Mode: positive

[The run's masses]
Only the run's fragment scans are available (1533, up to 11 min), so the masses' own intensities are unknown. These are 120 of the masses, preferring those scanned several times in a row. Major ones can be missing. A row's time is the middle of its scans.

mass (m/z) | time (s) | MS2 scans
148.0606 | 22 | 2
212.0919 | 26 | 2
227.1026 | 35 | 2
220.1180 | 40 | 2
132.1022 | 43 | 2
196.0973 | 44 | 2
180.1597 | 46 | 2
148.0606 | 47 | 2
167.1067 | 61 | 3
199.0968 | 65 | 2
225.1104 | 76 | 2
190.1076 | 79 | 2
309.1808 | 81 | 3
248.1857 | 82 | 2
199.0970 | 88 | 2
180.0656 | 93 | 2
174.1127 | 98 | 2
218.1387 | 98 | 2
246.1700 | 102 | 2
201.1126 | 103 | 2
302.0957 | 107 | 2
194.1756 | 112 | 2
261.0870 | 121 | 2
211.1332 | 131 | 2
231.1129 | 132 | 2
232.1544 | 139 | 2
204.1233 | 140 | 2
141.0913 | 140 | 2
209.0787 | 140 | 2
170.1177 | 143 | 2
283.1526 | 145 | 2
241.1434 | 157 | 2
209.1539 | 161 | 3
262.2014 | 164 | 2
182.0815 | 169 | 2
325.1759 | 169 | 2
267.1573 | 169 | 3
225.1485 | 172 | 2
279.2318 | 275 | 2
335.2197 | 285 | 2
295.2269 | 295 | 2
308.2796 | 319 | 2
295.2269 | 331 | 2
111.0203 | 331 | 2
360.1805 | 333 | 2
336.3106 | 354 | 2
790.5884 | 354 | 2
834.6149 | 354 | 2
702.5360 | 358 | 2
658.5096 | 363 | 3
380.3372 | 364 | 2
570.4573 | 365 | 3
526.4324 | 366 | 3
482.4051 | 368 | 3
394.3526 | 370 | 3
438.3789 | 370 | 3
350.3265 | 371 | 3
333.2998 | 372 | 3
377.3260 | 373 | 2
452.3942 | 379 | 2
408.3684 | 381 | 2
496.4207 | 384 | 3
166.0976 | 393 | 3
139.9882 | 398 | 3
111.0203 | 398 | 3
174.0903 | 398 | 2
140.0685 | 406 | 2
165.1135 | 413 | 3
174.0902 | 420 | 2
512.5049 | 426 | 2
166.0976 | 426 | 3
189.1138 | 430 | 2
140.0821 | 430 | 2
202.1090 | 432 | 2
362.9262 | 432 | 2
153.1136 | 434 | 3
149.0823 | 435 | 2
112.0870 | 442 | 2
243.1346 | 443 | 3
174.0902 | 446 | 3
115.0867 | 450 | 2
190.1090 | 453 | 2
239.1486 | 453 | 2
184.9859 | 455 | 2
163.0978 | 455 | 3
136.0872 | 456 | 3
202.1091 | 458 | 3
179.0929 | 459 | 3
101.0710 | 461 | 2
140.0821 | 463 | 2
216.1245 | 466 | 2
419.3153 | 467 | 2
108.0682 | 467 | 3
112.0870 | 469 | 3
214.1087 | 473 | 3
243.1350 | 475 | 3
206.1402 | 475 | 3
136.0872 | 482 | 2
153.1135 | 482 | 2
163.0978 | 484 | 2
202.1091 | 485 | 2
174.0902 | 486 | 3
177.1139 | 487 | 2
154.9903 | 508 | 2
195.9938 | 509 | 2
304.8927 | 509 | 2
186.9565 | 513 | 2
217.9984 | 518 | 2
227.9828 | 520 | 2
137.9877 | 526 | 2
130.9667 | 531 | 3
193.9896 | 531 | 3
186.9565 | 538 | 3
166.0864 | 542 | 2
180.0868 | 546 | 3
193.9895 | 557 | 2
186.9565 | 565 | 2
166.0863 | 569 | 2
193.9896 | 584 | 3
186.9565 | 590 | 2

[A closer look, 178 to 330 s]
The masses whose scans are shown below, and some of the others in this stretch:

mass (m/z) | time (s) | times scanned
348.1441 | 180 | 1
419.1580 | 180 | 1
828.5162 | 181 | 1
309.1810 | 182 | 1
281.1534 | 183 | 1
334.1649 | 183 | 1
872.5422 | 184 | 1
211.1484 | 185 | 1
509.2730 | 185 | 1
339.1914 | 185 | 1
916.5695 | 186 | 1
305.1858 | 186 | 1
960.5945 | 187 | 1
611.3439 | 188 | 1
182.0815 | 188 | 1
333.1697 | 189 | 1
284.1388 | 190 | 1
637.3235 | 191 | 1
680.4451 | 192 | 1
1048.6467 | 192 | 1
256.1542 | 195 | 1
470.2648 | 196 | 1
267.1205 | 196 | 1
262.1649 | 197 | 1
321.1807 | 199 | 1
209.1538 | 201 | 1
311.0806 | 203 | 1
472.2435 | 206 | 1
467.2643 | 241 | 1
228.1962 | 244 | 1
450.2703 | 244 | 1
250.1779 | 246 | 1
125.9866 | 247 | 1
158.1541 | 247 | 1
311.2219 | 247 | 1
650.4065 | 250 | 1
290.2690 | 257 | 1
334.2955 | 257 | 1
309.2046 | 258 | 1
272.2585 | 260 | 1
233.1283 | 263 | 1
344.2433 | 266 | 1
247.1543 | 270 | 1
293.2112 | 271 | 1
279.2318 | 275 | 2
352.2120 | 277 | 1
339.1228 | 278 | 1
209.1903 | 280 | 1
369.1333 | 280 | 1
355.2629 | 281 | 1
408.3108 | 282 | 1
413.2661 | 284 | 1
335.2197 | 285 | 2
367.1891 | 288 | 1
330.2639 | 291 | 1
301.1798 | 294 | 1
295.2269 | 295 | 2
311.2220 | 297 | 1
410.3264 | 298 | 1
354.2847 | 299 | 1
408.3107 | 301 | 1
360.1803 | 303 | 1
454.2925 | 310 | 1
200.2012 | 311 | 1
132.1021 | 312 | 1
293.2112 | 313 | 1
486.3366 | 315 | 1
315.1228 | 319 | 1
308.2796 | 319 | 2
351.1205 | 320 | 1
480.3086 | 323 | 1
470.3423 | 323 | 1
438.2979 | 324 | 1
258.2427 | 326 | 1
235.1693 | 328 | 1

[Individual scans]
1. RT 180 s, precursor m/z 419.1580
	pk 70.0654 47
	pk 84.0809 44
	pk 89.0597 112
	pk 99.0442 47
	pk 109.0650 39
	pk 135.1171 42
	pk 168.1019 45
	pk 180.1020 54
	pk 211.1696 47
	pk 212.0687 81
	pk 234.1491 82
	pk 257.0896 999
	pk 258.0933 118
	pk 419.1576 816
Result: [M+Na]+ of C22H24N2O5; probably Benazeprilat, O=C(O)CN1C(=O)C(NC(CCc2ccccc2)C(=O)O)CCc2ccccc21 or a near isomer. Class: Carboxylic acids and derivatives.
Peaks: 70.0654 C4H8N+; 84.0809 C5H10N+; 99.0442 C5H7O2+; 135.1171 C10H15+; 168.1019 C9H14NO2+; 180.1020 C10H14NO2+; 212.0687 C11H11NNaO2+; 234.1491 C14H20NO2+; 257.0896 C12H14N2NaO3+; 419.1576 C22H24N2NaO5+ precursor

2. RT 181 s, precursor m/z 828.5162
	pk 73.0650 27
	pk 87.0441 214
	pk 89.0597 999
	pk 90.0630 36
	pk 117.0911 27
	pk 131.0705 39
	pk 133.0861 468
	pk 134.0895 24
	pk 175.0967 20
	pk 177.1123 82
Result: [M+NH4]+ of C36H74O19, probably OCCOCCOCCOCCOCCOCCOCCOCCOCCOCCOCCOCCOCCOCCOCCOCCOCCOCCO. Class: Organooxygen compounds.
Candidates for C36H74O19 [M+NH4]+, with the chance of each: OCCOCCOCCOCCOCCOCCOCCOCCOCCOCCOCCOCCOCCOCCOCCOCCOCCOCCO 70%; other 30%
Peaks: 87.0441 C4H7O2+; 89.0597 C4H9O2+ (*CCOCCO); 133.0861 C6H13O3+ (*CCOCCOCCO); 177.1123 C8H17O4+ (*CCOCCOCCOCCO)

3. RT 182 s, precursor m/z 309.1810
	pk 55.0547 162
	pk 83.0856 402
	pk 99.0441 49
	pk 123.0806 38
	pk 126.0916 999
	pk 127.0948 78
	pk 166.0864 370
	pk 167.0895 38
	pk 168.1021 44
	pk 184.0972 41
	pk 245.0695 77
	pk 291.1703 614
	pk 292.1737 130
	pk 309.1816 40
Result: Tentative composition C16H25N2O4+. A better scan would help confirm this.
Peaks: 55.0547 C4H7+; 83.0856 C6H11+; 99.0441 C5H7O2+; 126.0916 C7H12NO+; 166.0864 C9H12NO2+; 168.1021 C9H14NO2+; 184.0972 C9H14NO3+; 291.1703 C16H23N2O3+; 309.1816 C16H25N2O4+ precursor

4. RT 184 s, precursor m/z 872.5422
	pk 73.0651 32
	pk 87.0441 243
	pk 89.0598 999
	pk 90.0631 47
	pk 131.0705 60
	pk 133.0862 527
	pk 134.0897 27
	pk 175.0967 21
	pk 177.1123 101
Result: [M+NH4]+ of C38H78O20, probably OCCOCCOCCOCCOCCOCCOCCOCCOCCOCCOCCOCCOCCOCCOCCOCCOCCOCCOCCO. Class: Organooxygen compounds.
Candidates for C38H78O20 [M+NH4]+, with the chance of each: OCCOCCOCCOCCOCCOCCOCCOCCOCCOCCOCCOCCOCCOCCOCCOCCOCCOCCOCCO 73%; other 27%
Peaks: 87.0441 C4H7O2+; 89.0598 C4H9O2+ (*CCOCCO); 131.0705 C6H11O3+; 133.0862 C6H13O3+ (*CCOCCOCCO); 177.1123 C8H17O4+ (*CCOCCOCCOCCO)

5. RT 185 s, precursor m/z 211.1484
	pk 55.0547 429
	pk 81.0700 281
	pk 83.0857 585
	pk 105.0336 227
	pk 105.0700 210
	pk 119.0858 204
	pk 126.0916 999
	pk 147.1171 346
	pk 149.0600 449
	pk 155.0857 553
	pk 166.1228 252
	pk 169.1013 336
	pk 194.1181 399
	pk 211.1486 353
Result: Tentative composition C16H19+. A better scan would help confirm this.
Peaks: 55.0547 C4H7+; 81.0700 C6H9+; 83.0857 C6H11+; 105.0700 C8H9+; 119.0858 C9H11+; 147.1171 C11H15+; 155.0857 C12H11+; 169.1013 C13H13+; 211.1486 C16H19+ precursor

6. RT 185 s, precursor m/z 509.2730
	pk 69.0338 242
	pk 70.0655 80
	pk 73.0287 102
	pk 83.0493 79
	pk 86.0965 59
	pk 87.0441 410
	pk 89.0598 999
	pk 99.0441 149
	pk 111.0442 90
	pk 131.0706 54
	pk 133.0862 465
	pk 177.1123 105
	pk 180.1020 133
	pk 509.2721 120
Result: Tentative composition C25H42NaO9+. This ion alone may not settle the call.
Peaks: 69.0338 C4H5O+; 73.0287 C3H5O2+; 83.0493 C5H7O+; 87.0441 C4H7O2+; 89.0598 C4H9O2+; 99.0441 C5H7O2+; 111.0442 C6H7O2+; 131.0706 C6H11O3+; 133.0862 C6H13O3+; 177.1123 C8H17O4+; 509.2721 C25H42NaO9+ precursor

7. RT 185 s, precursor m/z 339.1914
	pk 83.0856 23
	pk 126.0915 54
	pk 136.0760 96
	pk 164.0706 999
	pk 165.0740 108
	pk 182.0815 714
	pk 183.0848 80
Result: Tentative composition C17H27N2O5+. This ion alone may not settle the call.
Peaks: 126.0915 C7H12NO+; 136.0760 C8H10NO+; 164.0706 C9H10NO2+; 182.0815 C9H12NO3+

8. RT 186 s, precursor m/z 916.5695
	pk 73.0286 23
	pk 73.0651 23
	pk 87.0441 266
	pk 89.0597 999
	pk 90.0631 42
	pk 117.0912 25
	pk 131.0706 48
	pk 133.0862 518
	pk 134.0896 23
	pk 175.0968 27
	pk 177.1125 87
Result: [M+NH4]+ of C40H82O21, probably OCCOCCOCCOCCOCCOCCOCCOCCOCCOCCOCCOCCOCCOCCOCCOCCOCCOCCOCCOCCO. Class: Organooxygen compounds.
Candidates for C40H82O21 [M+NH4]+, with the chance of each: OCCOCCOCCOCCOCCOCCOCCOCCOCCOCCOCCOCCOCCOCCOCCOCCOCCOCCOCCOCCO 77%; other 23%
Peaks: 87.0441 C4H7O2+; 89.0597 C4H9O2+ (*CCOCCO); 131.0706 C6H11O3+; 133.0862 C6H13O3+ (*CCOCCOCCO); 177.1125 C8H17O4+ (*CCOCCOCCOCCO)

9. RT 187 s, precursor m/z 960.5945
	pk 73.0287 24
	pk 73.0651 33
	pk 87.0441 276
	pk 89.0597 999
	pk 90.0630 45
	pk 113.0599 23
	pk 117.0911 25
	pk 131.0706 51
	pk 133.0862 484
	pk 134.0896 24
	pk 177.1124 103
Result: [M+NH4]+ of C42H86O22, probably OCCOCCOCCOCCOCCOCCOCCOCCOCCOCCOCCOCCOCCOCCOCCOCCOCCOCCOCCOCCOCCO. Class: Organooxygen compounds.
Candidates for C42H86O22 [M+NH4]+, with the chance of each: OCCOCCOCCOCCOCCOCCOCCOCCOCCOCCOCCOCCOCCOCCOCCOCCOCCOCCOCCOCCOCCO 77%; other 23%
Peaks: 87.0441 C4H7O2+; 89.0597 C4H9O2+ (*CCOCCO); 131.0706 C6H11O3+; 133.0862 C6H13O3+ (*CCOCCOCCO); 177.1124 C8H17O4+ (*CCOCCOCCOCCO)

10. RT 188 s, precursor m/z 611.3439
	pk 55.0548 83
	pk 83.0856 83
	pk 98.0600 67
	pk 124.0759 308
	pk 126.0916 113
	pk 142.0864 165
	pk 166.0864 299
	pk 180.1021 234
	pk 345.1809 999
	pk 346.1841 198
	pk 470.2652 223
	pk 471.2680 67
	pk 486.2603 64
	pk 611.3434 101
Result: Ion C33H47N4O7+, likely [M+H]+ of C33H46N4O7; structure open. Class: Tetrapyrroles and derivatives.
Candidates for C33H46N4O7 [M+H]+, with the chance of each: CCC1C(C=C2NC(Cc3[nH]c(CC4NC(=O)C(C(C)O)=C4C)c(C)c3CCC(=O)O)=C(CCC(=O)O)C2C)NC(=O)C1C 9%; CCC1C(CC2=NC(Cc3[nH]c(CC4NC(=O)C(CCO)=C4C)c(C)c3CCC(=O)O)C(CCC(=O)O)=C2C)NC(=O)C1C (in silico) 7%; CCC1=C(C)C(Cc2[nH]c(Cc3[nH]c(CC4NC(=O)C(C)C4CCO)c(C)c3CCC(=O)O)c(CCC(=O)O)c2C)NC1=O (in silico) 4%; other 80%
Peaks: 55.0548 C4H7+; 83.0856 C6H11+; 98.0600 C5H8NO+; 124.0759 C7H10NO+; 126.0916 C7H12NO+; 142.0864 C7H12NO2+; 166.0864 C9H12NO2+; 180.1021 C10H14NO2+; 345.1809 C19H25N2O4+; 470.2652 C26H36N3O5+; 486.2603 C26H36N3O6+; 611.3434 C33H47N4O7+ precursor

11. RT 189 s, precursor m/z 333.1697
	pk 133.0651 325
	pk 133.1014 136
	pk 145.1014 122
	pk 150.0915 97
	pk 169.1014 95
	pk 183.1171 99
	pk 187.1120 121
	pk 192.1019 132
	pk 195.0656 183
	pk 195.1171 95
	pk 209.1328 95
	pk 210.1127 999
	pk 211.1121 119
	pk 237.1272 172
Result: Tentative composition C19H25O5+.
Peaks: 133.0651 C9H9O+; 133.1014 C10H13+; 145.1014 C11H13+; 169.1014 C13H13+; 183.1171 C14H15+; 187.1120 C13H15O+; 195.0656 C10H11O4+; 195.1171 C15H15+; 209.1328 C16H17+; 211.1121 C15H15O+; 237.1272 C17H17O+

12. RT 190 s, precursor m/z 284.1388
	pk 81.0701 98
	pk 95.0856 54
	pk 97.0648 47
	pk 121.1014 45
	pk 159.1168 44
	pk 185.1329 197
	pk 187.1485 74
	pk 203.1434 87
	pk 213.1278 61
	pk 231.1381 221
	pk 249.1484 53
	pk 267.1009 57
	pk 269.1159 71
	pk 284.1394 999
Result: Fragments with one fitting formula: 159.1168 C12H15+, 121.1014 C9H13+, 97.0648 C6H9O+, 95.0856 C7H11+, 81.0701 C6H9+.

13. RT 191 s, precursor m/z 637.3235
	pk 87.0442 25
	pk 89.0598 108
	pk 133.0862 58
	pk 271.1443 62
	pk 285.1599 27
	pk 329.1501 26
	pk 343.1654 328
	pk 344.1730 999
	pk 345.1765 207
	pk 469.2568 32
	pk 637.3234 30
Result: Tentative composition C34H45N4O8+. This ion alone may not settle the call.
Peaks: 271.1443 C16H19N2O2+; 343.1654 C19H23N2O4+; 344.1730 C19H24N2O4+•; 637.3234 C34H45N4O8+ precursor

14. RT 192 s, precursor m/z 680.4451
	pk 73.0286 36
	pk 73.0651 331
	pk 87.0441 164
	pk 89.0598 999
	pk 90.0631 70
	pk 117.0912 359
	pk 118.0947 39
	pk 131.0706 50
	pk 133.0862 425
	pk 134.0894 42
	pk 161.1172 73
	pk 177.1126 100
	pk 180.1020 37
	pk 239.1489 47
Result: [M+NH4]+ of C30H62O15; best candidate, uncertain: CCOCCOCCOCCOCCOCCOCCOCCOCCOCCOCCOCCOCCOCCOCCO.
Candidates for C30H62O15 [M+NH4]+, with the chance of each: CCOCCOCCOCCOCCOCCOCCOCCOCCOCCOCCOCCOCCOCCOCCO 66%; other 34%
Peaks: 73.0651 C4H9O+; 87.0441 C4H7O2+; 89.0598 C4H9O2+; 117.0912 C6H13O2+; 131.0706 C6H11O3+; 133.0862 C6H13O3+; 161.1172 C8H17O3+; 177.1126 C8H17O4+; 239.1489 C10H23O6+

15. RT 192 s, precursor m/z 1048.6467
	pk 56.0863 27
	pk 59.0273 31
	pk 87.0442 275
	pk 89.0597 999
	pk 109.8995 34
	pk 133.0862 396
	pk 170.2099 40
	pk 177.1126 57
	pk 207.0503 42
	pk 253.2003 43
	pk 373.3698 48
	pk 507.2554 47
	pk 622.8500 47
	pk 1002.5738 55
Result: [M+NH4]+ of C46H94O24; best candidate, uncertain: OCCOCCOCCOCCOCCOCCOCCOCCOCCOCCOCCOCCOCCOCCOCCOCCOCCOCCOCCOCCOCCOCCOCCO.
Candidates for C46H94O24 [M+NH4]+, with the chance of each: OCCOCCOCCOCCOCCOCCOCCOCCOCCOCCOCCOCCOCCOCCOCCOCCOCCOCCOCCOCCOCCOCCOCCO 65%; other 35%
Peaks: 87.0442 C4H7O2+; 89.0597 C4H9O2+; 133.0862 C6H13O3+; 177.1126 C8H17O4+; 207.0503 C7H11O7+

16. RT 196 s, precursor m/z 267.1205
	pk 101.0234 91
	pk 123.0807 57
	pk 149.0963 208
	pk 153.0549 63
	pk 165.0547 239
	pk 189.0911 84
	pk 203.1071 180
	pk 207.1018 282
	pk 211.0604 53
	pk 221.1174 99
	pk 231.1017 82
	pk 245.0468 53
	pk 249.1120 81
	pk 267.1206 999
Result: Ion C12H20NaO5+, likely [M+Na]+ of C12H20O5; structure open. A better scan would help confirm this.
Peaks: 101.0234 C4H5O3+; 123.0807 C8H11O+; 149.0963 C10H13O+; 153.0549 C8H9O3+; 165.0547 C9H9O3+; 189.0911 C12H13O2+; 207.1018 C12H15O3+; 267.1206 C12H20NaO5+ precursor

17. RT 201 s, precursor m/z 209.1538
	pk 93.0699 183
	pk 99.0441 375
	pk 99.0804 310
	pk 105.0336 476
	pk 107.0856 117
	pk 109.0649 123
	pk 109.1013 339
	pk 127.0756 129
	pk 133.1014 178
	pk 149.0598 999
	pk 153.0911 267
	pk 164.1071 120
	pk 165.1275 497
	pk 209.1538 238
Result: Ion C13H21O2+, likely [M+H]+ of C13H20O2; structure open.
Peaks: 93.0699 C7H9+; 99.0441 C5H7O2+; 99.0804 C6H11O+; 105.0336 C7H5O+; 107.0856 C8H11+; 109.0649 C7H9O+; 109.1013 C8H13+; 127.0756 C7H11O2+; 133.1014 C10H13+; 153.0911 C9H13O2+; 165.1275 C11H17O+; 209.1538 C13H21O2+ precursor

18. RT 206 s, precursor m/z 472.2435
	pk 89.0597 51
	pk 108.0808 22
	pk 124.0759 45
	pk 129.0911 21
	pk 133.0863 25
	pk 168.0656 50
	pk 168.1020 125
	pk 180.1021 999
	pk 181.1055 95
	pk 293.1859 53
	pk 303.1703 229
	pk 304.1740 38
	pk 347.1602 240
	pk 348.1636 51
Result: Tentative composition C25H34N3O6+.
Peaks: 124.0759 C7H10NO+; 168.0656 C8H10NO3+; 168.1020 C9H14NO2+; 180.1021 C10H14NO2+; 293.1859 C16H25N2O3+; 303.1703 C17H23N2O3+; 347.1602 C18H23N2O5+

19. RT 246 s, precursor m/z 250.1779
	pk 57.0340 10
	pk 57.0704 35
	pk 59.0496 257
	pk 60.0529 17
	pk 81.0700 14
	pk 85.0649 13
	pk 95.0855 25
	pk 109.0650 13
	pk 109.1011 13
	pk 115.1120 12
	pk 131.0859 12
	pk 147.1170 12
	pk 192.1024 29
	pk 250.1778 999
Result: Fragments with one fitting formula: 95.0855 C7H11+, 85.0649 C5H9O+, 81.0700 C6H9+, 59.0496 C3H7O+, 57.0704 C4H9+.

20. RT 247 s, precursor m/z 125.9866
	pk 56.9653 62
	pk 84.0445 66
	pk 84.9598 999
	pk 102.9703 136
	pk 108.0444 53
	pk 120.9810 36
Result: Reads as calcium adduct ion (CaC3H4NO2+).

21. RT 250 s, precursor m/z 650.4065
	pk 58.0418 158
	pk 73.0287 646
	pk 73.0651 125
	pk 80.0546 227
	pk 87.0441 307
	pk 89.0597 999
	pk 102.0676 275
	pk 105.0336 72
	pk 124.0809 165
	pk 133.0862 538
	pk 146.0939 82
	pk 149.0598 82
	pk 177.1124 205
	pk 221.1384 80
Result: Fragments with one fitting formula: 133.0862 C6H13O3+, 89.0597 C4H9O2+, 87.0441 C4H7O2+, 73.0651 C4H9O+, 73.0287 C3H5O2+. Commonly read as 133.0862 (polyethylene glycol unit), 89.0597 (polyethylene glycol unit), though other structures fit.

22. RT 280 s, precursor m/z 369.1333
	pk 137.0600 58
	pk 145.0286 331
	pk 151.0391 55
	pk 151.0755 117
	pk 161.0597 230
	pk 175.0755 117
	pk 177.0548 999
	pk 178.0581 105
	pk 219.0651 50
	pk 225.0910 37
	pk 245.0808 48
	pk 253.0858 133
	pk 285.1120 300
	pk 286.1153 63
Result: [M+H]+ of C21H20O6, probably curcumin, COc1cc(C=CC(=O)CC(=O)C=Cc2ccc(O)c(OC)c2)ccc1O.
Candidates for C21H20O6 [M+H]+, with the chance of each: curcumin, COc1cc(C=CC(=O)CC(=O)C=Cc2ccc(O)c(OC)c2)ccc1O 87%; other 13%
Peaks: 137.0600 C8H9O2+; 145.0286 C9H5O2+; 151.0391 C8H7O3+; 151.0755 C9H11O2+ (*C=Cc1ccc(O)c(OC)c1); 161.0597 C10H9O2+; 175.0755 C11H11O2+; 177.0548 C10H9O3+ feruloyl acylium; 219.0651 C12H11O4+ (*C(=O)CC(=O)C=Cc1ccc(O)c(OC)c1); 245.0808 C14H13O4+ (*C=CC(=O)CC(=O)C=Cc1ccc(O)c(OC)c1); 253.0858 C16H13O3+; 285.1120 C17H17O4+

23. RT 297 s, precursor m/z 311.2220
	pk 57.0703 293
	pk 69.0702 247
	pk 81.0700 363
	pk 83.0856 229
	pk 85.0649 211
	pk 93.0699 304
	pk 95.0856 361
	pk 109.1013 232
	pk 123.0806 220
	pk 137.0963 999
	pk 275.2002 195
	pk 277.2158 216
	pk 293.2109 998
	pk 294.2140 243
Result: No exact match. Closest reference: 8-hydroxy-8-(3-octyloxiran-2-yl)octanoic acid, CCCCCCCCC1OC1C(O)CCCCCCC(=O)O ([M+H-H2O]+ 297.2424), shifted by +13.9793 (+O -H2). (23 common, 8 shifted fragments) Ion formula C18H31O4+. The scaffold is a hypothesis.
Peaks: 57.0703 C4H9+; 69.0702 C5H9+; 81.0700 C6H9+; 83.0856 C6H11+; 85.0649 C5H9O+; 93.0699 C7H9+; 95.0856 C7H11+; 109.1013 C8H13+; 123.0806 C8H11O+; 137.0963 C9H13O+; 275.2002 C18H27O2+; 293.2109 C18H29O3+

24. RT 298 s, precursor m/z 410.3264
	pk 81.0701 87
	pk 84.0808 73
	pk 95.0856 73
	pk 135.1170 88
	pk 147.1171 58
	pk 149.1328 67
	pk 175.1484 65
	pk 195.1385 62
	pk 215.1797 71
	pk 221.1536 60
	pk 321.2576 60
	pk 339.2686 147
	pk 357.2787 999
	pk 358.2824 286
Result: Ion formula C24H44NO4+; adduct and structure open. Class: Steroids and steroid derivatives.
Peaks: 81.0701 C6H9+; 95.0856 C7H11+; 135.1170 C10H15+; 147.1171 C11H15+; 149.1328 C11H17+; 175.1484 C13H19+; 195.1385 C12H19O2+; 215.1797 C16H23+; 221.1536 C14H21O2+; 321.2576 C24H33+; 339.2686 C24H35O+; 357.2787 C24H37O2+

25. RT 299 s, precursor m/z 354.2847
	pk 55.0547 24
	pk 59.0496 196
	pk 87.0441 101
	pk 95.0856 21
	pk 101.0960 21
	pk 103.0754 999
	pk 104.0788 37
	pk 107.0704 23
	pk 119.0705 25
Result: Ion C17H40NO6+, likely [M+NH4]+ of C17H36O6; structure open. Class: Organooxygen compounds.
Candidates for C17H36O6 [M+NH4]+, with the chance of each: CCCCOCCOCCOCOCCOCCOCCCC 42%; other 58%
Peaks: 59.0496 C3H7O+; 87.0441 C4H7O2+; 103.0754 C5H11O2+

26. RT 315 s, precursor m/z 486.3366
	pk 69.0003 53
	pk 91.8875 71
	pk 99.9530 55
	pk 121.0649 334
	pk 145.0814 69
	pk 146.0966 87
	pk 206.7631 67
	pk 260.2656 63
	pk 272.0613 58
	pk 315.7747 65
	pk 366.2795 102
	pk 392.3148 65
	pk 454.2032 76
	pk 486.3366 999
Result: Fragments with one fitting formula: 146.0966 C10H12N+, 121.0649 C8H9O+.

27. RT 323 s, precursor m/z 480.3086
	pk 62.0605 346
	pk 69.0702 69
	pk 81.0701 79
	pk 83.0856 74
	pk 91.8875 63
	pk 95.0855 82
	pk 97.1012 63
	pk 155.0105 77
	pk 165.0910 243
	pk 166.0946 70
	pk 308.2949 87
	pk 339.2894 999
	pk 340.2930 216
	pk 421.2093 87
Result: Level 3: LPE 18:1 | C23H46NO7P | [M+H]+. Double-bond position and branching are not determined.
Peaks: 62.0605 C2H8NO+; 69.0702 C5H9+; 81.0701 C6H9+; 83.0856 C6H11+; 95.0855 C7H11+; 97.1012 C7H13+; 155.0105 C3H8O5P+; 165.0910 C10H13O2+; 308.2949 C20H38NO+; 339.2894 C21H39O3+

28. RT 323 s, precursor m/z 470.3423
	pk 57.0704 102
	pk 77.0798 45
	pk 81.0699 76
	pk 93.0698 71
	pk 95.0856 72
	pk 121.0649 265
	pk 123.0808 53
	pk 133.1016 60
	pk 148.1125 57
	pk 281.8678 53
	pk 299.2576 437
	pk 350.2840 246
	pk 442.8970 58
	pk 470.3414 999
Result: Fragments with one fitting formula: 148.1125 C10H14N+, 133.1016 C10H13+, 123.0808 C8H11O+, 121.0649 C8H9O+, 95.0856 C7H11+, 93.0698 C7H9+, 81.0699 C6H9+, 57.0704 C4H9+.

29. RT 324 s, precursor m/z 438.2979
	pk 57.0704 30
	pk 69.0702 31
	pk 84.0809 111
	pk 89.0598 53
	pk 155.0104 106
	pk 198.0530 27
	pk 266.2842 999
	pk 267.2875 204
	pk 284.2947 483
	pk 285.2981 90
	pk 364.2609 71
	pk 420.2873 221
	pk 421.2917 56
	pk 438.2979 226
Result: Tentative: LPE O-16:1 (C21H44NO6P, [M+H]+). Class: ether lysophosphatidylethanolamine.
Peaks: 84.0809 C5H10N+; 155.0104 C3H8O5P+; 198.0530 C5H13NO5P+; 266.2842 C18H36N+; 284.2947 C18H38NO+; 364.2609 C18H39NO4P+; 420.2873 C21H43NO5P+; 438.2979 C21H45NO6P+ precursor

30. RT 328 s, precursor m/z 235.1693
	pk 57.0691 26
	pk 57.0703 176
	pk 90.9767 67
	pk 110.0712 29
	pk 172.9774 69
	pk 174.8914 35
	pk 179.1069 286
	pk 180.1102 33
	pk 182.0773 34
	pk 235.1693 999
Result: Ion formula C15H23O2+; adduct and structure open.
Candidates for C15H22O2 [M+H]+, with the chance of each: butyl 4-(2-methylpropyl)benzoate, CCCCOC(=O)c1ccc(CC(C)C)cc1 20%; 3,5-Ditert-butyl-4-hydroxybenzaldehyde, CC(C)(C)c1cc(C=O)cc(C(C)(C)C)c1O 5%; other 75%
Peaks: 57.0691 C4H9+; 57.0703 C4H9+; 179.1069 C11H15O2+; 235.1693 C15H23O2+ precursor

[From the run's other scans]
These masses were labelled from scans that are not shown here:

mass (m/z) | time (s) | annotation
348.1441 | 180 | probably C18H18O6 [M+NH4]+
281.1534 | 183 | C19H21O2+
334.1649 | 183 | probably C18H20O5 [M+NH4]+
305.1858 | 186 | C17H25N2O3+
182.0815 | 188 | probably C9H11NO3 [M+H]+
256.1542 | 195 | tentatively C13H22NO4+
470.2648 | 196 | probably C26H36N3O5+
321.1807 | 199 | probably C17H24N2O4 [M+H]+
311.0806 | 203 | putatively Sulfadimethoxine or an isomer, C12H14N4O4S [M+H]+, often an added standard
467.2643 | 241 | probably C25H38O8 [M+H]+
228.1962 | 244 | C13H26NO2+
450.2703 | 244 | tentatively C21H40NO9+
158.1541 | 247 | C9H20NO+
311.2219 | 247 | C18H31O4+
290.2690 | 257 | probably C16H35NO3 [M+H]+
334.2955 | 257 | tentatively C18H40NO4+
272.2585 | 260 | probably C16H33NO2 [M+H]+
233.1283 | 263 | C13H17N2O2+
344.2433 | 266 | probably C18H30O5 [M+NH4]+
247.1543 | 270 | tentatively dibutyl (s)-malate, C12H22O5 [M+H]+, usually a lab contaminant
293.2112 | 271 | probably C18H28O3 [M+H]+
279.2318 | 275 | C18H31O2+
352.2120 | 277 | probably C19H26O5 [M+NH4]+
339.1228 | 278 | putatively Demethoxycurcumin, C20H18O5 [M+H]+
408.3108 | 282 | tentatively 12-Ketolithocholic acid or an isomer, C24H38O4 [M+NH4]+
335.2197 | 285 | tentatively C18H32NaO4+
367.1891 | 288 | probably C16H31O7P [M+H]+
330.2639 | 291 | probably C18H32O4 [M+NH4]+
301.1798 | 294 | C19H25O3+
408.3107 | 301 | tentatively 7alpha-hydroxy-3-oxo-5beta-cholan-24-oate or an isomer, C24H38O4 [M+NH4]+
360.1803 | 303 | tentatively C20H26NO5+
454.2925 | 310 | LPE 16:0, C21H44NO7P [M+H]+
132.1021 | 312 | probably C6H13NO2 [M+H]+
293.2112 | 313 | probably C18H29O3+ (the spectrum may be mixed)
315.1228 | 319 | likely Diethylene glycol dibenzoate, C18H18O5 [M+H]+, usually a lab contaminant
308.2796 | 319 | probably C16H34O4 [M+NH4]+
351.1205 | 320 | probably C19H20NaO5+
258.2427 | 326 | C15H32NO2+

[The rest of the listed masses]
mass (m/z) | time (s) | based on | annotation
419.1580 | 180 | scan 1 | likely Benazeprilat or an isomer, C22H24N2O5 [M+Na]+
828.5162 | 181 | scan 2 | likely OCCOCCOCCOCCOCCOCCOCCOCCOCCOCCOCCOCCOCCOCCOCCOCCOCCOCCO, C36H74O19 [M+NH4]+, usually a lab contaminant
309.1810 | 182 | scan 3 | tentatively C16H25N2O4+
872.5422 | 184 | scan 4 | likely OCCOCCOCCOCCOCCOCCOCCOCCOCCOCCOCCOCCOCCOCCOCCOCCOCCOCCOCCO, C38H78O20 [M+NH4]+, usually a lab contaminant
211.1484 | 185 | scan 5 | tentatively C16H19+
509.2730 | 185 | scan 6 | tentatively C25H42NaO9+
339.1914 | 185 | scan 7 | tentatively C17H27N2O5+
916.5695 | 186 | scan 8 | likely OCCOCCOCCOCCOCCOCCOCCOCCOCCOCCOCCOCCOCCOCCOCCOCCOCCOCCOCCOCCO, C40H82O21 [M+NH4]+, usually a lab contaminant
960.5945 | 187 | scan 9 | likely OCCOCCOCCOCCOCCOCCOCCOCCOCCOCCOCCOCCOCCOCCOCCOCCOCCOCCOCCOCCOCCO, C42H86O22 [M+NH4]+, usually a lab contaminant
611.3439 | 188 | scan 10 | probably C33H46N4O7 [M+H]+
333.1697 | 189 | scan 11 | tentatively C19H25O5+
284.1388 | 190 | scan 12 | no label
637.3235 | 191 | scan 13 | tentatively C34H45N4O8+
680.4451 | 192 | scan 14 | tentatively CCOCCOCCOCCOCCOCCOCCOCCOCCOCCOCCOCCOCCOCCOCCO, C30H62O15 [M+NH4]+, usually a lab contaminant
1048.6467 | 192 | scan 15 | tentatively OCCOCCOCCOCCOCCOCCOCCOCCOCCOCCOCCOCCOCCOCCOCCOCCOCCOCCOCCOCCOCCOCCOCCO, C46H94O24 [M+NH4]+, usually a lab contaminant
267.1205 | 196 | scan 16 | probably C12H20O5 [M+Na]+
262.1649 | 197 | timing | probably [M+NH4]+ of the molecule that gives 267.1205 (C12H20O5)
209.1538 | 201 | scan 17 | probably C13H20O2 [M+H]+
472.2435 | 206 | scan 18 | tentatively C25H34N3O6+
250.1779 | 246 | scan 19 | no label
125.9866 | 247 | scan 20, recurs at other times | probably a calcium adduct ion (perhaps background, or a peak's tail)
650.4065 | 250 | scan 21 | no label
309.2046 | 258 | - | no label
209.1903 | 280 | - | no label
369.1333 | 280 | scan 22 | likely curcumin, C21H20O6 [M+H]+
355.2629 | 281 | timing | probably [M+H-2H2O]+ of the molecule that gives 408.3108 (tentatively 12-Ketolithocholic acid or an isomer)
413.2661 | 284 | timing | probably [M+Na]+ of the molecule that gives 408.3108 (tentatively 12-Ketolithocholic acid or an isomer)
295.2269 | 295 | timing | probably [M+H-H2O]+ of the molecule that gives 330.2639 (C18H32O4)
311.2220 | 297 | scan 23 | C18H31O4+
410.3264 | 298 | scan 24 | C24H44NO4+
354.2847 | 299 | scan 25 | probably C17H36O6 [M+NH4]+
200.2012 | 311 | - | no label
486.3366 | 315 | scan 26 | no label
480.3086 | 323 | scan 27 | LPE 18:1, C23H46NO7P [M+H]+
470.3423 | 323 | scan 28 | no label
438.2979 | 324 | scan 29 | tentatively LPE O-16:1 or an isomer, C21H44NO6P [M+H]+
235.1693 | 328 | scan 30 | C15H23O2+

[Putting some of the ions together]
- At 196 s, 2 masses probably come from one molecule, C12H20O5: 267.1205 [M+Na]+ and 262.1649 [M+NH4]+.
- At 282 s, 3 masses probably come from one molecule, tentatively 12-Ketolithocholic acid or an isomer (C24H38O4): 408.3108 [M+NH4]+, 413.2661 [M+Na]+ and 355.2629 [M+H-2H2O]+.
- At 291 s, 2 masses probably come from one molecule, C18H32O4: 330.2639 [M+NH4]+ and 295.2269 [M+H-H2O]+.